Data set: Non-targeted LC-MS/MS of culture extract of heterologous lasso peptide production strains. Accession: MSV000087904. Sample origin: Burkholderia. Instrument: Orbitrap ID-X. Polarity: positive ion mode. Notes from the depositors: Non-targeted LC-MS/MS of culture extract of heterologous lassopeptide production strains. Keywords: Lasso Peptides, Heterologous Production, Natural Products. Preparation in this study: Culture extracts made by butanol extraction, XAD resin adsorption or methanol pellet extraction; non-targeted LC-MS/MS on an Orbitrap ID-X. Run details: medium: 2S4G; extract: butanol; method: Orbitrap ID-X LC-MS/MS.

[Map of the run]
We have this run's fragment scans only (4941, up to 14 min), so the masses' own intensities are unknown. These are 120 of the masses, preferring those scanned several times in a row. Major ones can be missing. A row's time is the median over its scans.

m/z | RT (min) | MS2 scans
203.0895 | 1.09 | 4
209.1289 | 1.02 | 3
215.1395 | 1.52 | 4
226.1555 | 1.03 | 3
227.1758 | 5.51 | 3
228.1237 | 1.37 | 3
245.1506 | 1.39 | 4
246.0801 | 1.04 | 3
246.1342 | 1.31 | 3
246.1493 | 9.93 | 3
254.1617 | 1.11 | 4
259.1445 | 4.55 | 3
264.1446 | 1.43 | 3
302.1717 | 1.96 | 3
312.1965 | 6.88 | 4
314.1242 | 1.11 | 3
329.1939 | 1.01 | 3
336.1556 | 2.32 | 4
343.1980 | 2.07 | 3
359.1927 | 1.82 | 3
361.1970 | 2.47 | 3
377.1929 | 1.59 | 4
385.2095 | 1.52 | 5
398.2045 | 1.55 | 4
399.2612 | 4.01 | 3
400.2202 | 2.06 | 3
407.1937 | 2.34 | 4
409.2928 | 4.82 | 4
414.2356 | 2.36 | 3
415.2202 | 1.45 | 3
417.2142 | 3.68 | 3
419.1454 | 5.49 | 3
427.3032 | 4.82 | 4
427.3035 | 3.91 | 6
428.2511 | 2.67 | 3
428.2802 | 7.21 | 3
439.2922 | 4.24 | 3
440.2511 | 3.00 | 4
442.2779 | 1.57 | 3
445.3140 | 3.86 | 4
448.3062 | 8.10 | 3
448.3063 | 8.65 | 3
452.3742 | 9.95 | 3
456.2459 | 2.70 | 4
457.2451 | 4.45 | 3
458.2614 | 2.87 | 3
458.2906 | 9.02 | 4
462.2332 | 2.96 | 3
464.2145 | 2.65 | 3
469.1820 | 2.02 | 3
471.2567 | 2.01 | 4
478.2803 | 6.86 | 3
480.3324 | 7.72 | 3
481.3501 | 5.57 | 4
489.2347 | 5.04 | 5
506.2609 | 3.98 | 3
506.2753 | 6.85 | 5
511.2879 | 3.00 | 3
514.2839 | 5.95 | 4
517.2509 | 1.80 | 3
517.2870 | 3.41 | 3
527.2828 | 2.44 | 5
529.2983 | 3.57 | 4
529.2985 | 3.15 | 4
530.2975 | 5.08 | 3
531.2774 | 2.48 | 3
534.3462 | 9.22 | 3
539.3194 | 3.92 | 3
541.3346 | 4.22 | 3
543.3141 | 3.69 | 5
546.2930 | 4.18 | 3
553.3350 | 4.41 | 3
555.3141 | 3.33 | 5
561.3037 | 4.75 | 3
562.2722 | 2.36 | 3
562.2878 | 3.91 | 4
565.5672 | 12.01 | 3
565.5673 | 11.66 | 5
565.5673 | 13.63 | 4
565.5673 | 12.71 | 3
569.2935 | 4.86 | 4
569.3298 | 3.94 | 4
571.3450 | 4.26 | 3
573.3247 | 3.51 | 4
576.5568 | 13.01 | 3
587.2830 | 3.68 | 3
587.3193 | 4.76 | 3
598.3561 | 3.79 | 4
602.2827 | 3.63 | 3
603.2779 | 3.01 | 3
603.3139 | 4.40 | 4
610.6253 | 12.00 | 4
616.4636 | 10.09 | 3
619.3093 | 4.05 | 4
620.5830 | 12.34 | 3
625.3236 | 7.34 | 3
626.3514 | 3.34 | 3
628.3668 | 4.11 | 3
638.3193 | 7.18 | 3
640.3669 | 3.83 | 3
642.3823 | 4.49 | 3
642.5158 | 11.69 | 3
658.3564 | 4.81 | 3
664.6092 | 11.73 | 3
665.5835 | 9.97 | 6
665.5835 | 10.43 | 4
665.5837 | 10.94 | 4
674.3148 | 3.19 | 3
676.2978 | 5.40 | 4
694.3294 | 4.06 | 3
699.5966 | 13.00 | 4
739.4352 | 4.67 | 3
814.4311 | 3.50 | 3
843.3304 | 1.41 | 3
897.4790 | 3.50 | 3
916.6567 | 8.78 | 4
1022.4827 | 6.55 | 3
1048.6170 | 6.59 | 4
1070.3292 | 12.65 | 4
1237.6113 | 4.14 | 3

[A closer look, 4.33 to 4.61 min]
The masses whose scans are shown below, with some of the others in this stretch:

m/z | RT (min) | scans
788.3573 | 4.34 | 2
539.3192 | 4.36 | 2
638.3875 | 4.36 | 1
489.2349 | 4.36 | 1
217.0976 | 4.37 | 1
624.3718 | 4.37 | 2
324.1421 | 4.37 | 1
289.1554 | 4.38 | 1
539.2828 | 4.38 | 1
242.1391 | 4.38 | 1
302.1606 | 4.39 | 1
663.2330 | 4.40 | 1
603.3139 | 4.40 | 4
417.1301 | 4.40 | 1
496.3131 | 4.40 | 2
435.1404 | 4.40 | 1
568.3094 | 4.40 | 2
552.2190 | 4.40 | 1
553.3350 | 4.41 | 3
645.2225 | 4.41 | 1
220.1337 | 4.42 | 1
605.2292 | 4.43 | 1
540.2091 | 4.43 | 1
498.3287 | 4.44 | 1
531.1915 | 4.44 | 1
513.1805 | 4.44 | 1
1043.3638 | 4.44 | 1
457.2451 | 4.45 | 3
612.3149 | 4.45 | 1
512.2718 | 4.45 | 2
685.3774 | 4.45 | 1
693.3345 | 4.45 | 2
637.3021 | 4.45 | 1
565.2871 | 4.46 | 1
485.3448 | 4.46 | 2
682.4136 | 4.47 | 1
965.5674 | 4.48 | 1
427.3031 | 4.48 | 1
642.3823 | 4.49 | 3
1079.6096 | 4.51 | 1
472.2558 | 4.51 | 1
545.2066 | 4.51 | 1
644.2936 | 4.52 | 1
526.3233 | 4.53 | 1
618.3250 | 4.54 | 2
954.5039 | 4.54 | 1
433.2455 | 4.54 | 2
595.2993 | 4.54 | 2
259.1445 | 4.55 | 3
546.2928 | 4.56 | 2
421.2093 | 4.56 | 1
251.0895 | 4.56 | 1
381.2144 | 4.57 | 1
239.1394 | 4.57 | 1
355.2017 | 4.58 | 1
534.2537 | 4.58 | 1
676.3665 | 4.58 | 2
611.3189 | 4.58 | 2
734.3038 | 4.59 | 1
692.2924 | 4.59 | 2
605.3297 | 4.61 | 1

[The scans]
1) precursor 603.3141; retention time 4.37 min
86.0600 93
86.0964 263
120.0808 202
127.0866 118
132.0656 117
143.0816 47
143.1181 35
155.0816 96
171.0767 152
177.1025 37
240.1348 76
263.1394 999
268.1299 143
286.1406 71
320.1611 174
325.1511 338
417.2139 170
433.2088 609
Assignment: Likely formula C29H42N6O8 ([M+H]+, ion C29H43N6O8+). Estimated probability 0.96. Class: Carboxylic acids and derivatives.
Annotated peaks:
433.2088: C21H29N4O6+
417.2139: C21H29N4O5+
325.1511: C14H21N4O5+
320.1611: C16H22N3O4+
286.1406: C12H20N3O5+
268.1299: C12H18N3O4+
263.1394: C14H19N2O3+
240.1348: C11H18N3O3+
171.0767: C7H11N2O3+
155.0816: C7H11N2O2+
143.0816: C6H11N2O2+
132.0656: C5H10NO3+
127.0866: C6H11N2O+
120.0808: C8H10N+
86.0964: C5H12N+
86.0600: C4H8NO+

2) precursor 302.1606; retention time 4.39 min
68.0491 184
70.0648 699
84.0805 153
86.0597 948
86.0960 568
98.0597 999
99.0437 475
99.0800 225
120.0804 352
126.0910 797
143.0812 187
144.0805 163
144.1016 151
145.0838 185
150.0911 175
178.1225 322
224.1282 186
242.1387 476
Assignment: Likely formula C14H23NO6 ([M+H]+, ion C14H24NO6+). Estimated probability 0.81.
Annotated peaks:
242.1387: C12H20NO4+
224.1282: C12H18NO3+
178.1225: C11H16NO+
150.0911: C9H12NO+
144.1016: C7H14NO2+
144.0805: C10H10N+
126.0910: C7H12NO+
120.0804: C8H10N+
99.0800: C6H11O+
99.0437: C5H7O2+
98.0597: C5H8NO+
86.0960: C5H12N+
86.0597: C4H8NO+
84.0805: C5H10N+
70.0648: C4H8N+
68.0491: C4H6N+

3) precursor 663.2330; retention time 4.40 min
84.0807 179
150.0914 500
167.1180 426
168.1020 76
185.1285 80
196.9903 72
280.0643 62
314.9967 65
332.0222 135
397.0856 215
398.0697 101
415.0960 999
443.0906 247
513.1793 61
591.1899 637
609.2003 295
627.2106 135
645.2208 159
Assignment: Mass differences fit H2O to 645.2208, 2 H2O to 627.2106, 3 H2O to 609.2003. Low-mass fragments fit 167.1180 C9H15N2O+, 150.0914 C9H12NO+, 84.0807 C5H10N+. Commonly read as 84.0807 (lysine or pipecolate immonium), though other structures fit. Tentative formulas, best first: C30H39N4O11S+ 0.15.

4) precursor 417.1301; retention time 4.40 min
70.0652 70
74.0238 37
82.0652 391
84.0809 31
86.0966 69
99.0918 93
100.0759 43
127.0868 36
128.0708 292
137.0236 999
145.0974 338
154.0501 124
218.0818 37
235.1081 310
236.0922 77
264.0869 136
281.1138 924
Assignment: Composition C20H21N2O8+; not identified further. Another ion of the same compound would help confirm this. Estimated probability 0.97.
Annotated peaks:
281.1138: C13H17N2O5+
264.0869: C13H14NO5+
236.0922: C12H14NO4+
235.1081: C12H15N2O3+
154.0501: C7H8NO3+
145.0974: C6H13N2O2+
137.0236: C7H5O3+
128.0708: C6H10NO2+
100.0759: C5H10NO+
99.0918: C5H11N2+
86.0966: C5H12N+
82.0652: C5H8N+
70.0652: C4H8N+

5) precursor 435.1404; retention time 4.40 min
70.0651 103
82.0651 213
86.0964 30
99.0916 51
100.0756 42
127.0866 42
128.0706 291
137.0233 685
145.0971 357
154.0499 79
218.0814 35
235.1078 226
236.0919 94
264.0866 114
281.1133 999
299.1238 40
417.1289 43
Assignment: Likely formula C20H22N2O9 ([M+H]+, ion C20H23N2O9+). Estimated probability 1.00.
Annotated peaks:
417.1289: C20H21N2O8+
281.1133: C13H17N2O5+
264.0866: C13H14NO5+
236.0919: C12H14NO4+
235.1078: C12H15N2O3+
154.0499: C7H8NO3+
145.0971: C6H13N2O2+
137.0233: C7H5O3+
128.0706: C6H10NO2+
127.0866: C6H11N2O+
100.0756: C5H10NO+
99.0916: C5H11N2+
82.0651: C5H8N+
70.0651: C4H8N+

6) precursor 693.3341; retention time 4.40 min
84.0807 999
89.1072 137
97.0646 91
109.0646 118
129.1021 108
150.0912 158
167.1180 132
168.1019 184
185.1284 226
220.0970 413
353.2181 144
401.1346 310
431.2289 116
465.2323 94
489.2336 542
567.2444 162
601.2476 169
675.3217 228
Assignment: Mass differences fit H2O to 675.3217. Low-mass fragments fit 167.1180 C9H15N2O+, 150.0912 C9H12NO+, 129.1021 C6H13N2O+, 109.0646 C7H9O+, 97.0646 C6H9O+, 89.1072 C4H13N2+, 84.0807 C5H10N+. Commonly read as 84.0807 (lysine or pipecolate immonium), though other structures fit.

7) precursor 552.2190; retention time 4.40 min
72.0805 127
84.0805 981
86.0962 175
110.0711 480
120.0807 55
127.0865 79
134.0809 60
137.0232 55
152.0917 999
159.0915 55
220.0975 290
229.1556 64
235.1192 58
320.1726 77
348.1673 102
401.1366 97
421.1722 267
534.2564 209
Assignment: Low-mass fragments fit 159.0915 C10H11N2+, 134.0809 C5H12NO3+, 127.0865 C6H11N2O+, 120.0807 C8H10N+, 110.0711 C5H8N3+, 86.0962 C5H12N+, 84.0805 C5H10N+, 72.0805 C4H10N+. Commonly read as 110.0711 (histidine immonium), 86.0962 (leucine or isoleucine immonium), 84.0805 (lysine or pipecolate immonium), though other structures fit. Tentative formulas, best first: C25H34N3O11+ 0.09.

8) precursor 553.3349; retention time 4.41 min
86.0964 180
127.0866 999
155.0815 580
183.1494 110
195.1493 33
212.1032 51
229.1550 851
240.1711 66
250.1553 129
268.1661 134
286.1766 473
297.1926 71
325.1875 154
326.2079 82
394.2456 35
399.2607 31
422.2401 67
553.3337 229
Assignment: Likely formula C26H44N6O7 ([M+H]+, ion C26H45N6O7+). Estimated probability 0.99.
Annotated peaks:
553.3337: precursor
422.2401: C20H32N5O5+
326.2079: C16H28N3O4+
325.1875: C15H25N4O4+
297.1926: C14H25N4O3+
286.1766: C13H24N3O4+
268.1661: C13H22N3O3+
250.1553: C13H20N3O2+
240.1711: C12H22N3O2+
229.1550: C11H21N2O3+
212.1032: C9H14N3O3+
183.1494: C10H19N2O+
155.0815: C7H11N2O2+
127.0866: C6H11N2O+
86.0964: C5H12N+

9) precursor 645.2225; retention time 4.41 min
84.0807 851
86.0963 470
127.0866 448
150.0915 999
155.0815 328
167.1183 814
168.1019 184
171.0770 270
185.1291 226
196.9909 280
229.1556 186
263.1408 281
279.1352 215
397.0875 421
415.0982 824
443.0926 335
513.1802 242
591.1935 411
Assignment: Mass differences fit C5H8O4 to 513.1802. Low-mass fragments fit 171.0770 C7H11N2O3+, 167.1183 C9H15N2O+, 155.0815 C7H11N2O2+, 150.0915 C9H12NO+, 127.0866 C6H11N2O+, 86.0963 C5H12N+, 84.0807 C5H10N+. Commonly read as 86.0963 (leucine or isoleucine immonium), 84.0807 (lysine or pipecolate immonium), though other structures fit. Tentative formulas, best first: C38H33N2O8+ 0.28.

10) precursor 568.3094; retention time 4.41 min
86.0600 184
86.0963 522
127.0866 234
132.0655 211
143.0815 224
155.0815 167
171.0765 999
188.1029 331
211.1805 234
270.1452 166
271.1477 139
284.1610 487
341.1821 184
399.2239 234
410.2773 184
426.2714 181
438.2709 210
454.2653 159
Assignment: Ion formula probably C25H42N7O8+. Estimated probability 0.59.
Annotated peaks:
454.2653: C21H36N5O6+
438.2709: C21H36N5O5+
426.2714: C20H36N5O5+
410.2773: C20H36N5O4+
399.2239: C18H31N4O6+
341.1821: C15H25N4O5+
270.1452: C12H20N3O4+
211.1805: C12H23N2O+
188.1029: C7H14N3O3+
171.0765: C7H11N2O3+
155.0815: C7H11N2O2+
143.0815: C6H11N2O2+
132.0655: C5H10NO3+
127.0866: C6H11N2O+
86.0963: C5H12N+
86.0600: C4H8NO+

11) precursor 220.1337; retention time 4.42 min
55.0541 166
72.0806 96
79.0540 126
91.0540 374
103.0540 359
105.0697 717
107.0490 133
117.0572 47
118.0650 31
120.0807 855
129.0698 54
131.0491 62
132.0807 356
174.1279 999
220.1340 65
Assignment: Likely formula C13H17NO2 ([M+H]+, ion C13H18NO2+). Estimated probability 0.93.
Annotated peaks:
220.1340: precursor
174.1279: C12H16N+
132.0807: C9H10N+
131.0491: C9H7O+
129.0698: C10H9+
120.0807: C8H10N+
107.0490: C7H7O+
105.0697: C8H9+
103.0540: C8H7+
91.0540: C7H7+
79.0540: C6H7+
72.0806: C4H10N+
55.0541: C4H7+

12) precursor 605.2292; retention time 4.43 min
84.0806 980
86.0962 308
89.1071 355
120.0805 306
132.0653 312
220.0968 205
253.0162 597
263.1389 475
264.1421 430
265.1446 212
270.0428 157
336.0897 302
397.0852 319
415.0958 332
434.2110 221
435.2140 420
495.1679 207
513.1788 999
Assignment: Low-mass fragments fit 132.0653 C5H10NO3+, 120.0805 C8H10N+, 89.1071 C4H13N2+, 86.0962 C5H12N+, 84.0806 C5H10N+. Commonly read as 120.0805 (phenylalanine immonium), 86.0962 (leucine or isoleucine immonium), 84.0806 (lysine or pipecolate immonium), though other structures fit.

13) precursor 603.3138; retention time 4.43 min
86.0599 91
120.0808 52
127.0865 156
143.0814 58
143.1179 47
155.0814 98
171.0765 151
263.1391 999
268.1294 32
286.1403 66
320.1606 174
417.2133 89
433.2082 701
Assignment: Likely formula C29H42N6O8 ([M+H]+, ion C29H43N6O8+). Estimated probability 0.99.
Annotated peaks:
433.2082: C21H29N4O6+
417.2133: C21H29N4O5+
320.1606: C16H22N3O4+
286.1403: C12H20N3O5+
263.1391: C14H19N2O3+
171.0765: C7H11N2O3+
155.0814: C7H11N2O2+
143.1179: C7H15N2O+
143.0814: C6H11N2O2+
127.0865: C6H11N2O+
120.0808: C8H10N+
86.0599: C4H8NO+

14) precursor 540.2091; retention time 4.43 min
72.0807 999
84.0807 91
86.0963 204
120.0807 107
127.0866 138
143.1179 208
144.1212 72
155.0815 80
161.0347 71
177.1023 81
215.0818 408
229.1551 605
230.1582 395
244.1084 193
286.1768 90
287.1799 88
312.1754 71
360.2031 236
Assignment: Low-mass fragments fit 155.0815 C7H11N2O2+, 143.1179 C7H15N2O+, 127.0866 C6H11N2O+, 120.0807 C8H10N+, 86.0963 C5H12N+, 84.0807 C5H10N+, 72.0807 C4H10N+. Commonly read as 86.0963 (leucine or isoleucine immonium), though other structures fit. Tentative formulas, best first: C26H30N5O8+ 0.10.

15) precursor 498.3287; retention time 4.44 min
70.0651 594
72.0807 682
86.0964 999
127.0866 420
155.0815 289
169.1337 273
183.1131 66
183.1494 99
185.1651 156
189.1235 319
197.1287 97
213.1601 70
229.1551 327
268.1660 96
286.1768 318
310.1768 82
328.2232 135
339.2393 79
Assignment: Likely formula C24H43N5O6 ([M+H]+, ion C24H44N5O6+). Estimated probability 0.95.
Annotated peaks:
339.2393: C17H31N4O3+
328.2232: C16H30N3O4+
310.1768: C15H24N3O4+
286.1768: C13H24N3O4+
268.1660: C13H22N3O3+
229.1551: C11H21N2O3+
213.1601: C11H21N2O2+
197.1287: C10H17N2O2+
189.1235: C8H17N2O3+
185.1651: C10H21N2O+
183.1494: C10H19N2O+
183.1131: C9H15N2O2+
169.1337: C9H17N2O+
155.0815: C7H11N2O2+
127.0866: C6H11N2O+
86.0964: C5H12N+
72.0807: C4H10N+
70.0651: C4H8N+

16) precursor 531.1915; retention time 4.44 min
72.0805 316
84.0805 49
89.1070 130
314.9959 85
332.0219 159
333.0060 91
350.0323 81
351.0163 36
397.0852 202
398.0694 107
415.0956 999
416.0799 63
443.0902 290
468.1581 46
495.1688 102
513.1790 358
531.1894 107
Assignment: Mass differences fit 2 H2O to 495.1688. Tentative formulas, best first: C23H25F2N8O5+ 0.73; C25H31N4O7S+ 0.25. The first would be C23H24F2N8O5 as [M+H]+. Under C23H25F2N8O5+: fragment formulas: 513.1790 C23H23F2N8O4+, 495.1688 C23H21F2N8O3+, 468.1581 C22H20F2N7O3+, 443.0902 C19H13F2N6O5+, 416.0799 C18H12F2N5O5+, 415.0956 C18H13F2N6O4+, 398.0694 C18H10F2N5O4+, 397.0852 C18H11F2N6O3+, 89.1070 C4H13N2+, 84.0805 C5H10N+, 72.0805 C4H10N+.

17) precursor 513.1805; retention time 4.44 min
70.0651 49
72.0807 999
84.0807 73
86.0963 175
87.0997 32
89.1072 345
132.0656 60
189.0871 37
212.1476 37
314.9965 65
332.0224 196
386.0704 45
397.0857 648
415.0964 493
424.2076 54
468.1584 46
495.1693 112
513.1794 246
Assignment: Mass differences fit H2O to 495.1693. Tentative formulas, best first: C23H23F2N8O4+ 0.58; C25H29N4O6S+ 0.42. The first would be C23H22F2N8O4 as [M+H]+. Under C23H23F2N8O4+: fragments: 495.1693 C23H21F2N8O3+, 468.1584 C22H20F2N7O3+, 415.0964 C18H13F2N6O4+, 397.0857 C18H11F2N6O3+, 386.0704 C17H10F2N5O4+, 132.0656 C5H10NO3+, 89.1072 C4H13N2+, 86.0963 C5H12N+, 84.0807 C5H10N+, 72.0807 C4H10N+, 70.0651 C4H8N+.

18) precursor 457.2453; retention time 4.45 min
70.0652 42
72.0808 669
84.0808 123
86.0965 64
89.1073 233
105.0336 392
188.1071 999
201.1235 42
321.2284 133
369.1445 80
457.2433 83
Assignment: Likely formula C24H32N4O5 ([M+H]+, ion C24H33N4O5+). Estimated probability 0.98. Class: Benzene and substituted derivatives.
Ranked candidates for C24H32N4O5 [M+H]+:
16% NCCCCNC(=O)C(CCCCNC(=O)c1ccccc1)NC(=O)c1cccc(O)c1O (in silico)
84% none of these
Annotated peaks:
457.2433: precursor
369.1445: C20H21N2O5+
321.2284: C17H29N4O2+
201.1235: C9H17N2O3+
188.1071: C12H14NO+
105.0336: C7H5O+
89.1073: C4H13N2+
86.0965: C5H12N+
84.0808: C5H10N+
72.0808: C4H10N+
70.0652: C4H8N+

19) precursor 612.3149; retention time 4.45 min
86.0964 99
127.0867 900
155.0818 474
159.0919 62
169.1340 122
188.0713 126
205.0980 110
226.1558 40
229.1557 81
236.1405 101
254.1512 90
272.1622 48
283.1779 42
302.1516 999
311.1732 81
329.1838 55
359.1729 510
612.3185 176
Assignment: Low-mass fragments fit 169.1340 C9H17N2O+, 159.0919 C10H11N2+, 155.0818 C7H11N2O2+, 127.0867 C6H11N2O+, 86.0964 C5H12N+.

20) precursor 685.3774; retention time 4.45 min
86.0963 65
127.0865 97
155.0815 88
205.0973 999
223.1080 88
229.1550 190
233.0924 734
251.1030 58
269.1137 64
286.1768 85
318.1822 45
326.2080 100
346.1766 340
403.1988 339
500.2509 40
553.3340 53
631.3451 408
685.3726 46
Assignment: Mass differences fit 3 H2O to 631.3451. Low-mass fragments fit 155.0815 C7H11N2O2+, 127.0865 C6H11N2O+, 86.0963 C5H12N+.

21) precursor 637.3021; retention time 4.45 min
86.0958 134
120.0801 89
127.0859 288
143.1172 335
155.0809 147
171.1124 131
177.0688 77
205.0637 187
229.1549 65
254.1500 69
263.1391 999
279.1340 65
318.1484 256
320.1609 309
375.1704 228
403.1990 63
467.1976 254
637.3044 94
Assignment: Ion formula probably C29H45N6O8S+. Estimated probability 0.64. Class: Polypeptides.
Ranked candidates for C29H44N6O8S [M+H]+:
15% CC(=O)NC(CCCCN)C(=O)NC(CCS(C)=O)C(=O)NCC(=O)N1CCCC1C(=O)NC(Cc1ccccc1)C(=O)O (in silico)
85% none of these
Annotated peaks:
637.3044: precursor
375.1704: C15H27N4O5S+
320.1609: C16H22N3O4+
279.1340: C14H19N2O4+
263.1391: C14H19N2O3+
254.1500: C12H20N3O3+
229.1549: C11H21N2O3+
205.0637: C7H13N2O3S+
177.0688: C6H13N2O2S+
171.1124: C8H15N2O2+
155.0809: C7H11N2O2+
143.1172: C7H15N2O+
127.0859: C6H11N2O+
120.0801: C8H10N+
86.0958: C5H12N+

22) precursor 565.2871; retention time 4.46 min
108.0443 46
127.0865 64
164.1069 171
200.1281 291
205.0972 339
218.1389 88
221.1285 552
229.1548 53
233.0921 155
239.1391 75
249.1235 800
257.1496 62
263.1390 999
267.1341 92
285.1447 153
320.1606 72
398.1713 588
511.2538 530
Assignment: Mass differences fit 3 H2O to 511.2538. Low-mass fragments fit 164.1069 C10H14NO+, 127.0865 C6H11N2O+. Tentative formulas, best first: C27H41N4O9+ 0.31.

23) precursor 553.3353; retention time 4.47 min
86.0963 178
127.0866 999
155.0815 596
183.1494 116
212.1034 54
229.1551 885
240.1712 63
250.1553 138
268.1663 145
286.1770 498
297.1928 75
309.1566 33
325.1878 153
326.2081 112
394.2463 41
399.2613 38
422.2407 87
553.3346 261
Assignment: Likely formula C26H44N6O7 ([M+H]+, ion C26H45N6O7+). Estimated probability 0.99. Class: Polypeptides.
Annotated peaks:
553.3346: precursor
422.2407: C20H32N5O5+
326.2081: C16H28N3O4+
325.1878: C15H25N4O4+
297.1928: C14H25N4O3+
286.1770: C13H24N3O4+
268.1663: C13H22N3O3+
250.1553: C13H20N3O2+
240.1712: C12H22N3O2+
229.1551: C11H21N2O3+
212.1034: C9H14N3O3+
183.1494: C10H19N2O+
155.0815: C7H11N2O2+
127.0866: C6H11N2O+
86.0963: C5H12N+

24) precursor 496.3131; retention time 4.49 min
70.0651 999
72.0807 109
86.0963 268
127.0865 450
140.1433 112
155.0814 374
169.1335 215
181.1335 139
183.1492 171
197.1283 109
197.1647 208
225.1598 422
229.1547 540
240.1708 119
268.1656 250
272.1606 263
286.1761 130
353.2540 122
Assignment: Likely formula C24H41N5O6 ([M+H]+, ion C24H42N5O6+). Estimated probability 0.97.
Annotated peaks:
353.2540: C18H33N4O3+
286.1761: C13H24N3O4+
272.1606: C12H22N3O4+
268.1656: C13H22N3O3+
240.1708: C12H22N3O2+
229.1547: C11H21N2O3+
225.1598: C12H21N2O2+
197.1647: C11H21N2O+
197.1283: C10H17N2O2+
183.1492: C10H19N2O+
181.1335: C10H17N2O+
169.1335: C9H17N2O+
155.0814: C7H11N2O2+
140.1433: C9H18N+
127.0865: C6H11N2O+
86.0963: C5H12N+
72.0807: C4H10N+
70.0651: C4H8N+

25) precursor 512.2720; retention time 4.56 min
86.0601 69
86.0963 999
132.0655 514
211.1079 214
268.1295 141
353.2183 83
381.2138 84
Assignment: Likely formula C23H37N5O8 ([M+H]+, ion C23H38N5O8+). Estimated probability 0.97. Class: Polypeptides.
Annotated peaks:
381.2138: C18H29N4O5+
268.1295: C12H18N3O4+
211.1079: C10H15N2O3+
132.0655: C5H10NO3+
86.0963: C5H12N+
86.0601: C4H8NO+

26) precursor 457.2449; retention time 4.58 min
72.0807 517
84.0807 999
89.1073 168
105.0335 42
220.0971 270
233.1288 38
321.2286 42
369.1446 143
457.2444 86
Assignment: Likely formula C24H32N4O5 ([M+H]+, ion C24H33N4O5+). Estimated probability 0.94. Class: Benzene and substituted derivatives.
Annotated peaks:
457.2444: precursor
369.1446: C20H21N2O5+
321.2286: C17H29N4O2+
220.0971: C12H14NO3+
105.0335: C7H5O+
89.1073: C4H13N2+
84.0807: C5H10N+
72.0807: C4H10N+

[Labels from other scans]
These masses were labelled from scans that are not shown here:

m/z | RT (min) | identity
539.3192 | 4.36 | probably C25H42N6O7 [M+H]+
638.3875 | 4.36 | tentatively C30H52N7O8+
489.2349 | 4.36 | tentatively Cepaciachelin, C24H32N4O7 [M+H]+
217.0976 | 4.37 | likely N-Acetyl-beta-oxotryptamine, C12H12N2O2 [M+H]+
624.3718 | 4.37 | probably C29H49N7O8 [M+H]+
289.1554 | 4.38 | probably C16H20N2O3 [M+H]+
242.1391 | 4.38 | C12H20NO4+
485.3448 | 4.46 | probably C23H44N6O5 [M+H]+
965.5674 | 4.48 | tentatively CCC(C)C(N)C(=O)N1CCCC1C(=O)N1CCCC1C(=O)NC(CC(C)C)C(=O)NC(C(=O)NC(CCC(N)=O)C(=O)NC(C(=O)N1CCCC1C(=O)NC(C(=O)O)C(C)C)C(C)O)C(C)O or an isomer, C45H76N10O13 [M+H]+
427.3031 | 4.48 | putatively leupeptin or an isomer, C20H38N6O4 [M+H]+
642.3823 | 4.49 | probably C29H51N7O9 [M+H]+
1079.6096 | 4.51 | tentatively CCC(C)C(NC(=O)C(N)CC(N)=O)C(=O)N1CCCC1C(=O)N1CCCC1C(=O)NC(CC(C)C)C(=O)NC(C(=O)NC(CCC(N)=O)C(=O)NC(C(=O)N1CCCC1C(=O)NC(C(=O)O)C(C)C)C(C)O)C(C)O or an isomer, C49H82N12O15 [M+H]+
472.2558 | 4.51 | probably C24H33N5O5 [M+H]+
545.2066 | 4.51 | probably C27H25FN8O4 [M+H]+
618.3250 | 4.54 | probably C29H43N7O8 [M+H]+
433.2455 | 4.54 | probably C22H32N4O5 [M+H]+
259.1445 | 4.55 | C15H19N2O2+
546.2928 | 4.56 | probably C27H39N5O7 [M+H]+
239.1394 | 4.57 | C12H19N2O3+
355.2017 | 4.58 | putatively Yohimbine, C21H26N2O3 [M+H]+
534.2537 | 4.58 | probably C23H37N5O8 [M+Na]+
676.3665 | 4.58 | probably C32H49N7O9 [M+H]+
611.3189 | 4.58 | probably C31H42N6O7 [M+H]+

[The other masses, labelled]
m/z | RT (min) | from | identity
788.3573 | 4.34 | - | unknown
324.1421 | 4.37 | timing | probably [M+Na]+ of the molecule that gives 302.1606 (C14H23NO6)
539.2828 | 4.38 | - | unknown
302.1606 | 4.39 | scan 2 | probably C14H23NO6 [M+H]+
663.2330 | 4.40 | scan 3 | unknown
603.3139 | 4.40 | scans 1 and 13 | probably C29H42N6O8 [M+H]+
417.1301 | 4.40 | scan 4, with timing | probably [M+H-H2O]+ of the molecule that gives 435.1404 (C20H22N2O9)
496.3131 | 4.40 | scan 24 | probably C24H41N5O6 [M+H]+
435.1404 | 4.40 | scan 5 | probably C20H22N2O9 [M+H]+
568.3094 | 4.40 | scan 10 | tentatively C25H42N7O8+
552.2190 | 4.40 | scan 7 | unknown
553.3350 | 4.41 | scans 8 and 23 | probably C26H44N6O7 [M+H]+
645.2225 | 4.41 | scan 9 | unknown
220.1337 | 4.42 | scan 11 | probably C13H17NO2 [M+H]+
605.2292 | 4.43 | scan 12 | unknown
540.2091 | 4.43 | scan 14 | unknown
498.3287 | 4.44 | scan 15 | probably C24H43N5O6 [M+H]+
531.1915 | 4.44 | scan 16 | unknown
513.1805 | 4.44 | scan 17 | unknown
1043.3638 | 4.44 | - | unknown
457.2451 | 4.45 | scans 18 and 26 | probably C24H32N4O5 [M+H]+
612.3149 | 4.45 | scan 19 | unknown
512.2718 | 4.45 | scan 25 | probably C23H37N5O8 [M+H]+
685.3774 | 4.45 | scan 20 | unknown
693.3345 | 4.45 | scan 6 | unknown
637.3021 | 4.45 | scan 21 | tentatively C29H45N6O8S+
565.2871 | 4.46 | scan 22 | unknown
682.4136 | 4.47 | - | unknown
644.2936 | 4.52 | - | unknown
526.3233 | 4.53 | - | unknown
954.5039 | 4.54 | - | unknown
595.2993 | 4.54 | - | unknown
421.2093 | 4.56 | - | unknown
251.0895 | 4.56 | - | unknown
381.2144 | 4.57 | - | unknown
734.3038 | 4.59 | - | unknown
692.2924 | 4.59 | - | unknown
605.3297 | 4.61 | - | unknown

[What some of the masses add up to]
- At 4.39 min, 2 masses probably come from one molecule, C14H23NO6: 302.1606 [M+H]+ and 324.1421 [M+Na]+.
- At 4.40 min, 2 masses probably come from one molecule, C20H22N2O9: 435.1404 [M+H]+ and 417.1301 [M+H-H2O]+.